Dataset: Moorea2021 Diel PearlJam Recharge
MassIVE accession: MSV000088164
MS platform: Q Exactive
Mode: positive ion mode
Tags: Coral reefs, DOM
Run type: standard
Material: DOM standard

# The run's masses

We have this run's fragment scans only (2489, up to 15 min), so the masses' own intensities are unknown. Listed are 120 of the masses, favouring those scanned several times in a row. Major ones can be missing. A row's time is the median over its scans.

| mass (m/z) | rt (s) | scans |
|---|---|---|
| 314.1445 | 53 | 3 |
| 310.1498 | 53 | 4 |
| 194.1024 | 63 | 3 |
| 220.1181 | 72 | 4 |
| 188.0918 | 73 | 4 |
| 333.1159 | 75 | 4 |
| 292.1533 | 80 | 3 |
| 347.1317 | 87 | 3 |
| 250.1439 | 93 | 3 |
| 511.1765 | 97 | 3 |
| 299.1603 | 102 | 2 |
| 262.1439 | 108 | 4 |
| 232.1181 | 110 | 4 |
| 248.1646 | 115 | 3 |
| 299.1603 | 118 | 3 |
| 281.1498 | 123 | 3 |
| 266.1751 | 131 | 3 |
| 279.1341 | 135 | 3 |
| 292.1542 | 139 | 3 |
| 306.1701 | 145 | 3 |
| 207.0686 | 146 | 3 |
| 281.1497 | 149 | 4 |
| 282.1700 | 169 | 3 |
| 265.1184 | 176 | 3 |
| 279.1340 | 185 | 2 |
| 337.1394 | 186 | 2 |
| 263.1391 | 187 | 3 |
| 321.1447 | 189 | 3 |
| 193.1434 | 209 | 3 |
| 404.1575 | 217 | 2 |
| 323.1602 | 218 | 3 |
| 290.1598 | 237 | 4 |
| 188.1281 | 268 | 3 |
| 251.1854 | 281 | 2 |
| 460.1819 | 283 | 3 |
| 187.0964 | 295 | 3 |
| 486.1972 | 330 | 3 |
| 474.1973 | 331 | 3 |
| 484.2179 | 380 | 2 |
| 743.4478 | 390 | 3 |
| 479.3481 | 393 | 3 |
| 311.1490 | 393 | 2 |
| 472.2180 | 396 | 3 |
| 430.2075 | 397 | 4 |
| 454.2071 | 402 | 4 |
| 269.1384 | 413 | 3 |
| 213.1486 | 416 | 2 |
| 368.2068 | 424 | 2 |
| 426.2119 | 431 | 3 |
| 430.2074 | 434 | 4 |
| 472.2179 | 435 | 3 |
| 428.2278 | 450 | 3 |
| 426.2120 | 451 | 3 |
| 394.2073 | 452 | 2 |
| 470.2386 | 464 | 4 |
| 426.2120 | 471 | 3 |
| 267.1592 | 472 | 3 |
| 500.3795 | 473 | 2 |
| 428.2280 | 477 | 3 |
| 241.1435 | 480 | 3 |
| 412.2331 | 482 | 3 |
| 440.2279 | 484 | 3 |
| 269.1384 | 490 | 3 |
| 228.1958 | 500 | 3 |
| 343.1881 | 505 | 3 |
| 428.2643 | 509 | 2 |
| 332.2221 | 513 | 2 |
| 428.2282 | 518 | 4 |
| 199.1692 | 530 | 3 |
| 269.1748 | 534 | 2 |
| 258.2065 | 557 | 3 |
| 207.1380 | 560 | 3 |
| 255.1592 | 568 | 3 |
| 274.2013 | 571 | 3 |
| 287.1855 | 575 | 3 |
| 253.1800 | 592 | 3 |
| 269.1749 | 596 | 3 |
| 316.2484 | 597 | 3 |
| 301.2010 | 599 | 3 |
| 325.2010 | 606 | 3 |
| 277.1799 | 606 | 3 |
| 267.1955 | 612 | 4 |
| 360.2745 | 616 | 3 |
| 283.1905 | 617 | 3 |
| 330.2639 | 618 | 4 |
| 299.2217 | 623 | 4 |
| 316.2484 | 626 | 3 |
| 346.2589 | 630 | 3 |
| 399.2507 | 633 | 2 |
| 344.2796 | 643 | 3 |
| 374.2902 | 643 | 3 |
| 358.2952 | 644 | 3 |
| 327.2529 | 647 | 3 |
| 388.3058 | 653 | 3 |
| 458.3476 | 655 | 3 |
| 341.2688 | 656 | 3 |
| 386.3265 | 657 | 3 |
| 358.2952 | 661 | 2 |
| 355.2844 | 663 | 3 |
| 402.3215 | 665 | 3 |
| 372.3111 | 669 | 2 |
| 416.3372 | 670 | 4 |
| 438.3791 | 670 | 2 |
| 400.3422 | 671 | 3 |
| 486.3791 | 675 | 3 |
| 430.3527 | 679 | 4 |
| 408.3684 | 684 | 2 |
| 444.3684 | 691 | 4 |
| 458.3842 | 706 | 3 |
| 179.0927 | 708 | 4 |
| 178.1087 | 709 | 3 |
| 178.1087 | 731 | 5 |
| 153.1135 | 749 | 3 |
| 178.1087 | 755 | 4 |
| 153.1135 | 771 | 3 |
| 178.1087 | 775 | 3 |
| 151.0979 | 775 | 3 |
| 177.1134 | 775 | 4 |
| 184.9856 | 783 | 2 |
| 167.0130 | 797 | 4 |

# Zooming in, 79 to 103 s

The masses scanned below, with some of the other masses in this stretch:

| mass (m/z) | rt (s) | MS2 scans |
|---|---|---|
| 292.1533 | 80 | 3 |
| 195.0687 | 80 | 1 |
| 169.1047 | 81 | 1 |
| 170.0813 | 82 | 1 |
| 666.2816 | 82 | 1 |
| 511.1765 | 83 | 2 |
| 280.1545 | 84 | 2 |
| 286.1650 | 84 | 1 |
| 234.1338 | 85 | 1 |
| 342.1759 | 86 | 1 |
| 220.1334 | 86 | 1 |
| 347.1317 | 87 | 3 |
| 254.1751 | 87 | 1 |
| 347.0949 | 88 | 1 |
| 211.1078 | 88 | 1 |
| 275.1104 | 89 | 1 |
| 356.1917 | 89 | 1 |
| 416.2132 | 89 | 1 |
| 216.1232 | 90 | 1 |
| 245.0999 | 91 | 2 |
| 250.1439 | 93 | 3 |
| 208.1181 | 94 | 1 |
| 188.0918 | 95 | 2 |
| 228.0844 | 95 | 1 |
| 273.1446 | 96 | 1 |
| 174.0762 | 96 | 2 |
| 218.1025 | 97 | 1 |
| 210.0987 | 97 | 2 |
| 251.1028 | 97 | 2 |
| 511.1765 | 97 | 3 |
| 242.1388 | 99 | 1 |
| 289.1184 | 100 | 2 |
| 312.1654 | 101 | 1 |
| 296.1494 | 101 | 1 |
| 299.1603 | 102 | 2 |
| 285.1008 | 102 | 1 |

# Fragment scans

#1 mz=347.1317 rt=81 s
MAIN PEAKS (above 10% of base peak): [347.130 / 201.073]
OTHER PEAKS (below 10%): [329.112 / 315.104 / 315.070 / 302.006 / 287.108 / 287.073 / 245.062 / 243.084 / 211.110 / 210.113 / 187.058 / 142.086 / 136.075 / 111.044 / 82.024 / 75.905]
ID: Likely formula C13H24O9 ([M+Na]+, ion C13H24NaO9+). This ion alone may not settle the call. Estimated probability 0.83.
Annotated peaks: 111.044 C6H7O2+; 187.058 C6H12NaO5+ loss of C7H12O4; 201.073 C7H14NaO5+ loss of C6H10O4; 243.084 C9H16NaO6+ loss of C4H8O3; 245.062 C8H14NaO7+ loss of C5H10O2; 347.130 C13H24NaO9+ (precursor)

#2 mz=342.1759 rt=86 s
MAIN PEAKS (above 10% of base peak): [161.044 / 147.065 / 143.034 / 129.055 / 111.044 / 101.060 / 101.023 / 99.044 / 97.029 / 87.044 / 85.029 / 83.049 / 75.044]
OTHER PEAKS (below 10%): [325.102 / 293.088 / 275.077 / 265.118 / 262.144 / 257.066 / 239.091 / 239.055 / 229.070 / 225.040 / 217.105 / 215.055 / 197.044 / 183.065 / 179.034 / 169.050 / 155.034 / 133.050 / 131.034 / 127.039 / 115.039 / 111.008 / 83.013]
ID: Appears at about the same time as scan 1, and together they fit one molecule, C13H24O9, as [M+Na]+ there and [M+NH4]+ here. The ion is then C13H28NO9+.
Annotated peaks: 75.044 C3H7O2+; 83.049 C5H7O+; 85.029 C4H5O2+; 87.044 C4H7O2+; 97.029 C5H5O2+; 99.044 C5H7O2+; 101.023 C4H5O3+; 101.060 C5H9O2+; 111.008 C5H3O3+; 111.044 C6H7O2+; 115.039 C5H7O3+; 127.039 C6H7O3+; 129.055 C6H9O3+; 133.050 C5H9O4+; 143.034 C6H7O4+; 147.065 C6H11O4+ loss of C7H17NO5; 155.034 C7H7O4+; 161.044 C6H9O5+; 183.065 C9H11O4+; 239.091 C12H15O5+

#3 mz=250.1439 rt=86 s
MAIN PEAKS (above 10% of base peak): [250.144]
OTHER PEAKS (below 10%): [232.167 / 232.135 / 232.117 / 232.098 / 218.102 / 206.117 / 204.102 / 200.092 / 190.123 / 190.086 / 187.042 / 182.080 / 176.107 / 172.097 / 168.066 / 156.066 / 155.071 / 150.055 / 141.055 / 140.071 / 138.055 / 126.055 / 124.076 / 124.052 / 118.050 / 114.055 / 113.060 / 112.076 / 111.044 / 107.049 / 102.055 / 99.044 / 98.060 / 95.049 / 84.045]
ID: Composition C14H20NO3+; not identified further. Estimated probability 0.91.
Annotated peaks: 84.045 C4H6NO+ loss of C10H14O2; 95.049 C6H7O+ loss of C8H13NO2; 98.060 C5H8NO+ loss of C9H12O2; 99.044 C5H7O2+ loss of C9H13NO; 102.055 C4H8NO2+ loss of C10H12O; 107.049 C7H7O+ loss of C7H13NO2; 111.044 C6H7O2+ loss of C8H13NO; 112.076 C6H10NO+ loss of C8H10O2; 113.060 C6H9O2+ loss of C8H11NO; 114.055 C5H8NO2+ loss of C9H12O; 118.050 C4H8NO3+ loss of C10H12; 124.052 C7H8O2+•; 124.076 C7H10NO+ loss of C7H10O2; 126.055 C6H8NO2+ loss of C8H12O; 138.055 C7H8NO2+ loss of C7H12O; 140.071 C7H10NO2+ loss of C7H10O; 141.055 C7H9O3+ loss of C7H11N; 150.055 C8H8NO2+ loss of C6H12O; 155.071 C8H11O3+ loss of C6H9N; 156.066 C7H10NO3+ loss of C7H10; 168.066 C8H10NO3+ loss of C6H10; 172.097 C8H14NO3+ loss of C6H6; 176.107 C11H14NO+ loss of C3H6O2; 190.086 C11H12NO2+ loss of C3H8O; 190.123 C12H16NO+ loss of C2H4O2; 204.102 C12H14NO2+ loss of C2H6O; 206.117 C12H16NO2+ loss of C2H4O; 250.144 C14H20NO3+ (precursor)

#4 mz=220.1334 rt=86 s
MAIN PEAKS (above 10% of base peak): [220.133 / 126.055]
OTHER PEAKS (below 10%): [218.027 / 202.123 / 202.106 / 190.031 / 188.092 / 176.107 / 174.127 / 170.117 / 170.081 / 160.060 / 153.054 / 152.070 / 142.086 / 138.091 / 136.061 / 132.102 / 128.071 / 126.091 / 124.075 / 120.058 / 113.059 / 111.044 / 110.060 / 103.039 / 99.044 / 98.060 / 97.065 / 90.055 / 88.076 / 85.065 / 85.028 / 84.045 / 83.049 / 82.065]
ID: Composition C13H18NO2+; not identified further. Estimated probability 0.98.
Annotated peaks: 82.065 C5H8N+ loss of C8H10O2; 83.049 C5H7O+ loss of C8H11NO; 84.045 C4H6NO+ loss of C9H12O; 85.028 C4H5O2+ loss of C9H13N; 85.065 C5H9O+ loss of C8H9NO; 88.076 C4H10NO+ loss of C9H8O; 90.055 C3H8NO2+ loss of C10H10; 97.065 C6H9O+ loss of C7H9NO; 98.060 C5H8NO+ loss of C8H10O; 99.044 C5H7O2+ loss of C8H11N; 110.060 C6H8NO+ loss of C7H10O; 111.044 C6H7O2+ loss of C7H11N; 113.059 C6H9O2+ loss of C7H9N; 120.058 C8H8O+•; 124.075 C7H10NO+ loss of C6H8O; 126.055 C6H8NO2+ loss of C7H10; 126.091 C7H12NO+ loss of C6H6O; 128.071 C6H10NO2+ loss of C7H8; 132.102 C6H14NO2+ loss of C7H4; 138.091 C8H12NO+ loss of C5H6O; 142.086 C7H12NO2+ loss of C6H6; 152.070 C8H10NO2+ loss of C5H8; 170.117 C9H16NO2+ loss of C4H2; 174.127 C12H16N+ loss of CH2O2; 176.107 C11H14NO+ loss of C2H4O; 202.123 C13H16NO+ loss of H2O; 220.133 C13H18NO2+ (precursor)

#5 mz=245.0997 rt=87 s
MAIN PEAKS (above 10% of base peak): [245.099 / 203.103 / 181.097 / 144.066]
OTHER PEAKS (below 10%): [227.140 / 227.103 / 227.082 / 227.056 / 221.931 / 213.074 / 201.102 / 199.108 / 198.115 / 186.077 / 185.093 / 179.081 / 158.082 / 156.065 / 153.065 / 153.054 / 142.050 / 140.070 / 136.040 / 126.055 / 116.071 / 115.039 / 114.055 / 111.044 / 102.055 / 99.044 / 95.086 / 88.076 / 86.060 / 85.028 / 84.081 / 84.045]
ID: Ion formula probably C9H18NaO6+. The call may need more than this one scan.

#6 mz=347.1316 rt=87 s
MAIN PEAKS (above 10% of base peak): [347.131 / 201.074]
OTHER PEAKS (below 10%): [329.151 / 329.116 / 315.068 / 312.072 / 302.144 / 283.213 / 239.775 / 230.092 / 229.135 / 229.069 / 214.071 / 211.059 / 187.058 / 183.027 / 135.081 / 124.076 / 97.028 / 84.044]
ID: Likely formula C13H24O9 ([M+Na]+, ion C13H24NaO9+). This ion alone may not settle the call. Estimated probability 0.86.
Annotated peaks: 97.028 C5H5O2+; 135.081 C9H11O+; 183.027 C6H8NaO5+ loss of C7H16O4; 187.058 C6H12NaO5+ loss of C7H12O4; 201.074 C7H14NaO5+ loss of C6H10O4; 211.059 C8H12NaO5+ loss of C5H12O4; 229.069 C8H14NaO6+ loss of C5H10O3; 347.131 C13H24NaO9+ (precursor)

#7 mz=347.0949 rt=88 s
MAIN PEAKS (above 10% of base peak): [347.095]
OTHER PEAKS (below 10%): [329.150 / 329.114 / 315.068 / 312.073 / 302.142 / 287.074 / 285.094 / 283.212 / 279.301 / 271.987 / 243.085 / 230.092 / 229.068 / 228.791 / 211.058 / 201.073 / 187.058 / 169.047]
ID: Ion formula probably C12H20NaO10+. Estimated probability 0.77.
Annotated peaks: 169.047 C6H10NaO4+ loss of C6H10O6; 187.058 C6H12NaO5+ loss of C6H8O5; 201.073 C7H14NaO5+ loss of C5H6O5; 211.058 C8H12NaO5+ loss of C4H8O5; 229.068 C8H14NaO6+ loss of C4H6O4; 243.085 C9H16NaO6+ loss of C3H4O4; 285.094 C11H18NaO7+ loss of CH2O3; 287.074 C10H16NaO8+ loss of C2H4O2; 315.068 C11H16NaO9+ loss of CH4O; 347.095 C12H20NaO10+ (precursor)

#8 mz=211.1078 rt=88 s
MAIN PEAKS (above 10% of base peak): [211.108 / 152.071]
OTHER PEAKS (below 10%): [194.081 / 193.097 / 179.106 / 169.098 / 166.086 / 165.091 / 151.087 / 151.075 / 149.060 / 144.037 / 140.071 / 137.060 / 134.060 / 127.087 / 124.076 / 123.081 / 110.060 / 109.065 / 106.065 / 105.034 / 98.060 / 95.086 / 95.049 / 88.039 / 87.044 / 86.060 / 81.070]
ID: Likely formula C10H14N2O3 ([M+H]+, ion C10H15N2O3+). Estimated probability 0.87.
Annotated peaks: 88.039 C3H6NO2+ loss of C7H9NO; 105.034 C7H5O+ loss of C3H10N2O2; 110.060 C6H8NO+ loss of C4H7NO2; 140.071 C7H10NO2+ loss of C3H5NO; 149.060 C9H9O2+ loss of CH6N2O; 151.087 C8H11N2O+ loss of C2H4O2; 152.071 C8H10NO2+ loss of C2H5NO; 169.098 C8H13N2O2+ loss of C2H2O; 193.097 C10H13N2O2+ loss of H2O; 211.108 C10H15N2O3+ (precursor)

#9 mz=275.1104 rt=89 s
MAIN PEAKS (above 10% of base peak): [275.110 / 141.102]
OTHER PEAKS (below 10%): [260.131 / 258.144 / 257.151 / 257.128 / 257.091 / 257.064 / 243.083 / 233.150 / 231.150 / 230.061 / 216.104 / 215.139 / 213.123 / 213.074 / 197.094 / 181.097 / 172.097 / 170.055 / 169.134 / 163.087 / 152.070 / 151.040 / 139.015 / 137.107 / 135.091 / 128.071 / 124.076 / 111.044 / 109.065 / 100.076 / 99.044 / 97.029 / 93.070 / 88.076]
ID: Small ions: 152.070 C8H10NO2+, 141.102 C7H13N2O+, 137.107 C8H13N2+, 111.044 C6H7O2+, 97.029 C5H5O2+.

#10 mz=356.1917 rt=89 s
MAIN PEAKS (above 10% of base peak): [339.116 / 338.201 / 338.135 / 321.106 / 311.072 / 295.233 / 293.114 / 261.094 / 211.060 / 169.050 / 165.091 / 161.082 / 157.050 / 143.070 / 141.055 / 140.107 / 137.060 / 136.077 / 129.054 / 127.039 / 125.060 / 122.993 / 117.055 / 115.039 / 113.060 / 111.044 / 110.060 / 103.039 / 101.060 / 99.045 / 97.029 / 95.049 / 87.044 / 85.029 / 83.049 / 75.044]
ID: Ion formula probably C14H30NO9+. The call may need more than this one scan. Estimated probability 0.62.
Annotated peaks: 75.044 C3H7O2+; 83.049 C5H7O+; 85.029 C4H5O2+; 87.044 C4H7O2+; 95.049 C6H7O+; 97.029 C5H5O2+; 99.045 C5H7O2+; 101.060 C5H9O2+; 103.039 C4H7O3+; 111.044 C6H7O2+; 113.060 C6H9O2+; 115.039 C5H7O3+; 117.055 C5H9O3+; 125.060 C7H9O2+; 127.039 C6H7O3+; 129.054 C6H9O3+; 137.060 C8H9O2+; 141.055 C7H9O3+; 143.070 C7H11O3+; 157.050 C7H9O4+; 161.082 C7H13O4+ loss of C7H17NO5; 165.091 C10H13O2+; 169.050 C8H9O4+

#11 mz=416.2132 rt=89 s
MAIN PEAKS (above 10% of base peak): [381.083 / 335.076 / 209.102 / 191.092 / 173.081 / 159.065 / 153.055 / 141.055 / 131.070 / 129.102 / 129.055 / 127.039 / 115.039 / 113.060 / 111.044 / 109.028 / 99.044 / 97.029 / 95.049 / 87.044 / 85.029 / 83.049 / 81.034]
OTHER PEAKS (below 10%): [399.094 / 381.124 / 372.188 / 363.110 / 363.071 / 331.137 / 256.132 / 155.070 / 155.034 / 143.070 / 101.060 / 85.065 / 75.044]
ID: Likely formula C16H30O11 ([M+NH4]+, ion C16H34NO11+). Estimated probability 0.98. Class: Organooxygen compounds.
Annotated peaks: 75.044 C3H7O2+; 81.034 C5H5O+; 83.049 C5H7O+; 85.029 C4H5O2+; 85.065 C5H9O+; 87.044 C4H7O2+; 95.049 C6H7O+; 97.029 C5H5O2+; 99.044 C5H7O2+; 101.060 C5H9O2+; 109.028 C6H5O2+; 111.044 C6H7O2+; 113.060 C6H9O2+; 115.039 C5H7O3+; 127.039 C6H7O3+; 129.055 C6H9O3+; 131.070 C6H11O3+; 141.055 C7H9O3+; 143.070 C7H11O3+; 153.055 C8H9O3+; 155.034 C7H7O4+; 155.070 C8H11O3+; 159.065 C7H11O4+; 173.081 C8H13O4+; 191.092 C8H15O5+; 209.102 C8H17O6+

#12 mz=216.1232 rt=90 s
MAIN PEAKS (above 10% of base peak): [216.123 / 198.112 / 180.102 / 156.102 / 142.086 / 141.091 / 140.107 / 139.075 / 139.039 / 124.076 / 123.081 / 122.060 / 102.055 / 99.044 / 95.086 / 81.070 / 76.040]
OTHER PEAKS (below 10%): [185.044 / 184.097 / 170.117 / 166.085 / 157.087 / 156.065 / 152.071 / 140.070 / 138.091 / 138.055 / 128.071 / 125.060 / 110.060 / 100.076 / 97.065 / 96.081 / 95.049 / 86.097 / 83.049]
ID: Likely formula C10H17NO4 ([M+H]+, ion C10H18NO4+). Estimated probability 0.89. Class: Carboxylic acids and derivatives.
Annotated peaks: 76.040 C2H6NO2+ loss of C8H12O2; 81.070 C6H9+ loss of C4H9NO4; 83.049 C5H7O+ loss of C5H11NO3; 86.097 C5H12N+ loss of C5H6O4; 95.049 C6H7O+ loss of C4H11NO3; 95.086 C7H11+ loss of C3H7NO4; 96.081 C6H10N+ loss of C4H8O4; 97.065 C6H9O+ loss of C4H9NO3; 99.044 C5H7O2+ loss of C5H11NO2; 100.076 C5H10NO+ loss of C5H8O3; 102.055 C4H8NO2+ loss of C6H10O2; 110.060 C6H8NO+ loss of C4H10O3; 122.060 C7H8NO+; 123.081 C8H11O+ loss of C2H7NO3; 124.076 C7H10NO+ loss of C3H8O3; 125.060 C7H9O2+ loss of C3H9NO2; 128.071 C6H10NO2+ loss of C4H8O2; 138.055 C7H8NO2+; 138.091 C8H12NO+ loss of C2H6O3; 139.039 C7H7O3+; 139.075 C8H11O2+ loss of C2H7NO2; 140.070 C7H10NO2+ loss of C3H8O2; 140.107 C8H14NO+ loss of C2H4O3; 141.091 C8H13O2+ loss of C2H5NO2; 142.086 C7H12NO2+ loss of C3H6O2; 152.071 C8H10NO2+; 156.065 C7H10NO3+ loss of C3H8O; 156.102 C8H14NO2+ loss of C2H4O2; 157.087 C8H13O3+ loss of C2H5NO; 170.117 C9H16NO2+ loss of CH2O2; 180.102 C10H14NO2+ loss of 2 H2O; 184.097 C9H14NO3+ loss of CH4O; 198.112 C10H16NO3+ loss of H2O; 216.123 C10H18NO4+ (precursor)

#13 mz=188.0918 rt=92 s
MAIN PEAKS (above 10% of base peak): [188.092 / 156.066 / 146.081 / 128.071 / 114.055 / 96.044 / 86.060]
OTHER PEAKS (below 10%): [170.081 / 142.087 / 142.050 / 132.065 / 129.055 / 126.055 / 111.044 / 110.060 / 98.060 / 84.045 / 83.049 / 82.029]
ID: Composition C8H14NO4+; not identified further. Estimated probability 1.00. Class: Organooxygen compounds.
Annotated peaks: 82.029 C4H4NO+ loss of C4H10O3; 86.060 C4H8NO+ loss of C4H6O3; 96.044 C5H6NO+ loss of C3H8O3; 111.044 C6H7O2+ loss of C2H7NO2; 114.055 C5H8NO2+ loss of C3H6O2; 128.071 C6H10NO2+ loss of C2H4O2; 129.055 C6H9O3+ loss of C2H5NO; 146.081 C6H12NO3+ loss of C2H2O; 156.066 C7H10NO3+ loss of CH4O; 170.081 C8H12NO3+ loss of H2O; 188.092 C8H14NO4+ (precursor)

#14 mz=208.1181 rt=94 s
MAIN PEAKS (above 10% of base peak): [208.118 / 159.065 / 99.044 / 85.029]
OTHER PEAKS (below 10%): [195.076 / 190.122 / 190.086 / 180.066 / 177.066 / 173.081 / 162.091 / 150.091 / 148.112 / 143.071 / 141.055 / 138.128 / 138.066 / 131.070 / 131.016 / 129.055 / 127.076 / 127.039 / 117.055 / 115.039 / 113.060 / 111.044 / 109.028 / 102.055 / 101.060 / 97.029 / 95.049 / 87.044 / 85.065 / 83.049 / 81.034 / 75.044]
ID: Composition C8H18NO5+; not identified further. Estimated probability 1.00.
Annotated peaks: 81.034 C5H5O+; 85.029 C4H5O2+; 87.044 C4H7O2+ loss of C4H11NO3; 97.029 C5H5O2+; 99.044 C5H7O2+; 111.044 C6H7O2+; 113.060 C6H9O2+; 127.039 C6H7O3+; 141.055 C7H9O3+; 143.071 C7H11O3+; 159.065 C7H11O4+; 173.081 C8H13O4+ loss of H2O + NH3; 208.118 C8H18NO5+ (precursor)

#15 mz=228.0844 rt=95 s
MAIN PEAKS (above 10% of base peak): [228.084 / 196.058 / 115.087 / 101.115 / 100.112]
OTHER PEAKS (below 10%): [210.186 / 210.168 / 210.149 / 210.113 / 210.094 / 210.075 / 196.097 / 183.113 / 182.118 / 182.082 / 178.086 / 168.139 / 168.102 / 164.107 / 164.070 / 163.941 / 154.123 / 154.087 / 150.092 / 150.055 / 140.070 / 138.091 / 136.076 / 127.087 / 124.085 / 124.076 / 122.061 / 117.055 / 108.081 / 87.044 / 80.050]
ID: Likely formula C8H15NO5 ([M+Na]+, ion C8H15NNaO5+). Estimated probability 0.78.
Annotated peaks: 100.112 C6H14N+ loss of C2HNaO5; 122.061 C7H8NO+; 154.087 C8H12NO2+; 196.058 C7H11NNaO4+ loss of CH4O; 228.084 C8H15NNaO5+ (precursor)

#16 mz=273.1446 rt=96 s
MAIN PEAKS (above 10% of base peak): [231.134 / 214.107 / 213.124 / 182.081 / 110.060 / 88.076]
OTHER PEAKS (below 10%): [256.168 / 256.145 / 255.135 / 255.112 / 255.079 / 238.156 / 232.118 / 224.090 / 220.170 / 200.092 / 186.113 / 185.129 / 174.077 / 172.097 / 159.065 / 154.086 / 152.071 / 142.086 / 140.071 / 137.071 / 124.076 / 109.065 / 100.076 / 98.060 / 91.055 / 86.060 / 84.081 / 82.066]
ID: Composition C12H21N2O5+; not identified further. Estimated probability 0.99.
Annotated peaks: 86.060 C4H8NO+ loss of C8H13NO4; 88.076 C4H10NO+ loss of C8H11NO4; 110.060 C6H8NO+ loss of C6H13NO4; 140.071 C7H10NO2+ loss of C5H11NO3; 182.081 C9H12NO3+ loss of C3H9NO2; 186.113 C9H16NO3+ loss of C3H5NO2; 213.124 C10H17N2O3+ loss of C2H4O2; 214.107 C10H16NO4+ loss of C2H5NO; 231.134 C10H19N2O4+ loss of C2H2O; 255.135 C12H19N2O4+ loss of H2O

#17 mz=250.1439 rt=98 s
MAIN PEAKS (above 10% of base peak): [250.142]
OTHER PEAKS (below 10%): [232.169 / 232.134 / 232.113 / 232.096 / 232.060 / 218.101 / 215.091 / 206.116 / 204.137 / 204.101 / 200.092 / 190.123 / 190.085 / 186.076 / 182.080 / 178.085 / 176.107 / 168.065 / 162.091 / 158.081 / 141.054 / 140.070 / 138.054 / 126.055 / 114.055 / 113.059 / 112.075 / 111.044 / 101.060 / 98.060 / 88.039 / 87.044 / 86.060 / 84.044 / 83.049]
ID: Precursor loses H2O to 232.134, C2H4O2 to 190.123. Candidate ion formulas, none certain: C14H20NO3+, score 0.83. The first would be C14H19NO3 as [M+H]+. Under C14H20NO3+: assigned ions: 232.134 C14H18NO2+, 190.123 C12H16NO+, 176.107 C11H14NO+, 168.065 C8H10NO3+, 162.091 C10H12NO+, 158.081 C7H12NO3+, 141.054 C7H9O3+, 140.070 C7H10NO2+, 138.054 C7H8NO2+, 126.055 C6H8NO2+, 114.055 C5H8NO2+, 113.059 C6H9O2+, 112.075 C6H10NO+, 111.044 C6H7O2+, 101.060 C5H9O2+, 98.060 C5H8NO+, 88.039 C3H6NO2+, 87.044 C4H7O2+, 86.060 C4H8NO+, 84.044 C4H6NO+, 83.049 C5H7O+.

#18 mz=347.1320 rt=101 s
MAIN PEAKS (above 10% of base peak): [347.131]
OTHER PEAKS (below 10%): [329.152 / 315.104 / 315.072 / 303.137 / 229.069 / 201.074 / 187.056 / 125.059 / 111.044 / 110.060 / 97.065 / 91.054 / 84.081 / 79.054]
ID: Precursor loses C6H10O4 to 201.074. Small ions: 125.059 C7H9O2+, 111.044 C6H7O2+, 110.060 C6H8NO+, 97.065 C6H9O+, 91.054 C7H7+, 84.081 C5H10N+, 79.054 C6H7+.

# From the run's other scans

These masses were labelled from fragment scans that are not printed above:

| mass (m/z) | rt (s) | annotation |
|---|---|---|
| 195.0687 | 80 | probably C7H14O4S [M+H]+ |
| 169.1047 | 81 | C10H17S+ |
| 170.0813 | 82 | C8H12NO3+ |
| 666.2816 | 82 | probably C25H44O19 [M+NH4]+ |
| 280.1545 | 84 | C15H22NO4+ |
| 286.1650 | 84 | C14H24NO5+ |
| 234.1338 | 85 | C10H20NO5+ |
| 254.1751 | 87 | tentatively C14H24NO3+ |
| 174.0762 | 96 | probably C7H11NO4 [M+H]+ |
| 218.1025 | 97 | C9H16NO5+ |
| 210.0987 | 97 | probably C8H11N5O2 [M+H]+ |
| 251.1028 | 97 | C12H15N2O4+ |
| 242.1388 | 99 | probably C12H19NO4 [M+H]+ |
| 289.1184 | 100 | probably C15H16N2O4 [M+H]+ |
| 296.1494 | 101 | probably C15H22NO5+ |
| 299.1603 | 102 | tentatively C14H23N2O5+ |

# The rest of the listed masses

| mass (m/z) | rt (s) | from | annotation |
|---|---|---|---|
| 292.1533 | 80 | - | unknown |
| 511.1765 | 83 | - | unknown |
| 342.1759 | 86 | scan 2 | probably C13H24O9 [M+NH4]+ |
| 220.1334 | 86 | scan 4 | C13H18NO2+ |
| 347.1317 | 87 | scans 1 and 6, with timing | probably [M+Na]+ of the molecule that gives 342.1759 (C13H24O9) |
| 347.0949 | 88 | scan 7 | tentatively C12H20NaO10+ |
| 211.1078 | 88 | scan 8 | probably C10H14N2O3 [M+H]+ |
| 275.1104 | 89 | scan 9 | unknown |
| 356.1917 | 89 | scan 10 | tentatively C14H30NO9+ |
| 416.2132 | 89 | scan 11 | probably C16H30O11 [M+NH4]+ |
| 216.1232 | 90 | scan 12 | probably C10H17NO4 [M+H]+ |
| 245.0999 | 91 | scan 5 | tentatively C9H18NaO6+ |
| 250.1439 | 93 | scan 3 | C14H20NO3+ |
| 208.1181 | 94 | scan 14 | C8H18NO5+ |
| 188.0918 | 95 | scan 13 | C8H14NO4+ |
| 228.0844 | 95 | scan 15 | probably C8H15NO5 [M+Na]+ |
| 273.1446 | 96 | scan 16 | C12H21N2O5+ |
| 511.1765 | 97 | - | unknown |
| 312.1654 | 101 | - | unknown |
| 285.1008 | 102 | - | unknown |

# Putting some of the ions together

- At 86 s, 2 masses probably come from one molecule, C13H24O9: 342.1759 [M+NH4]+ and 347.1317 [M+Na]+.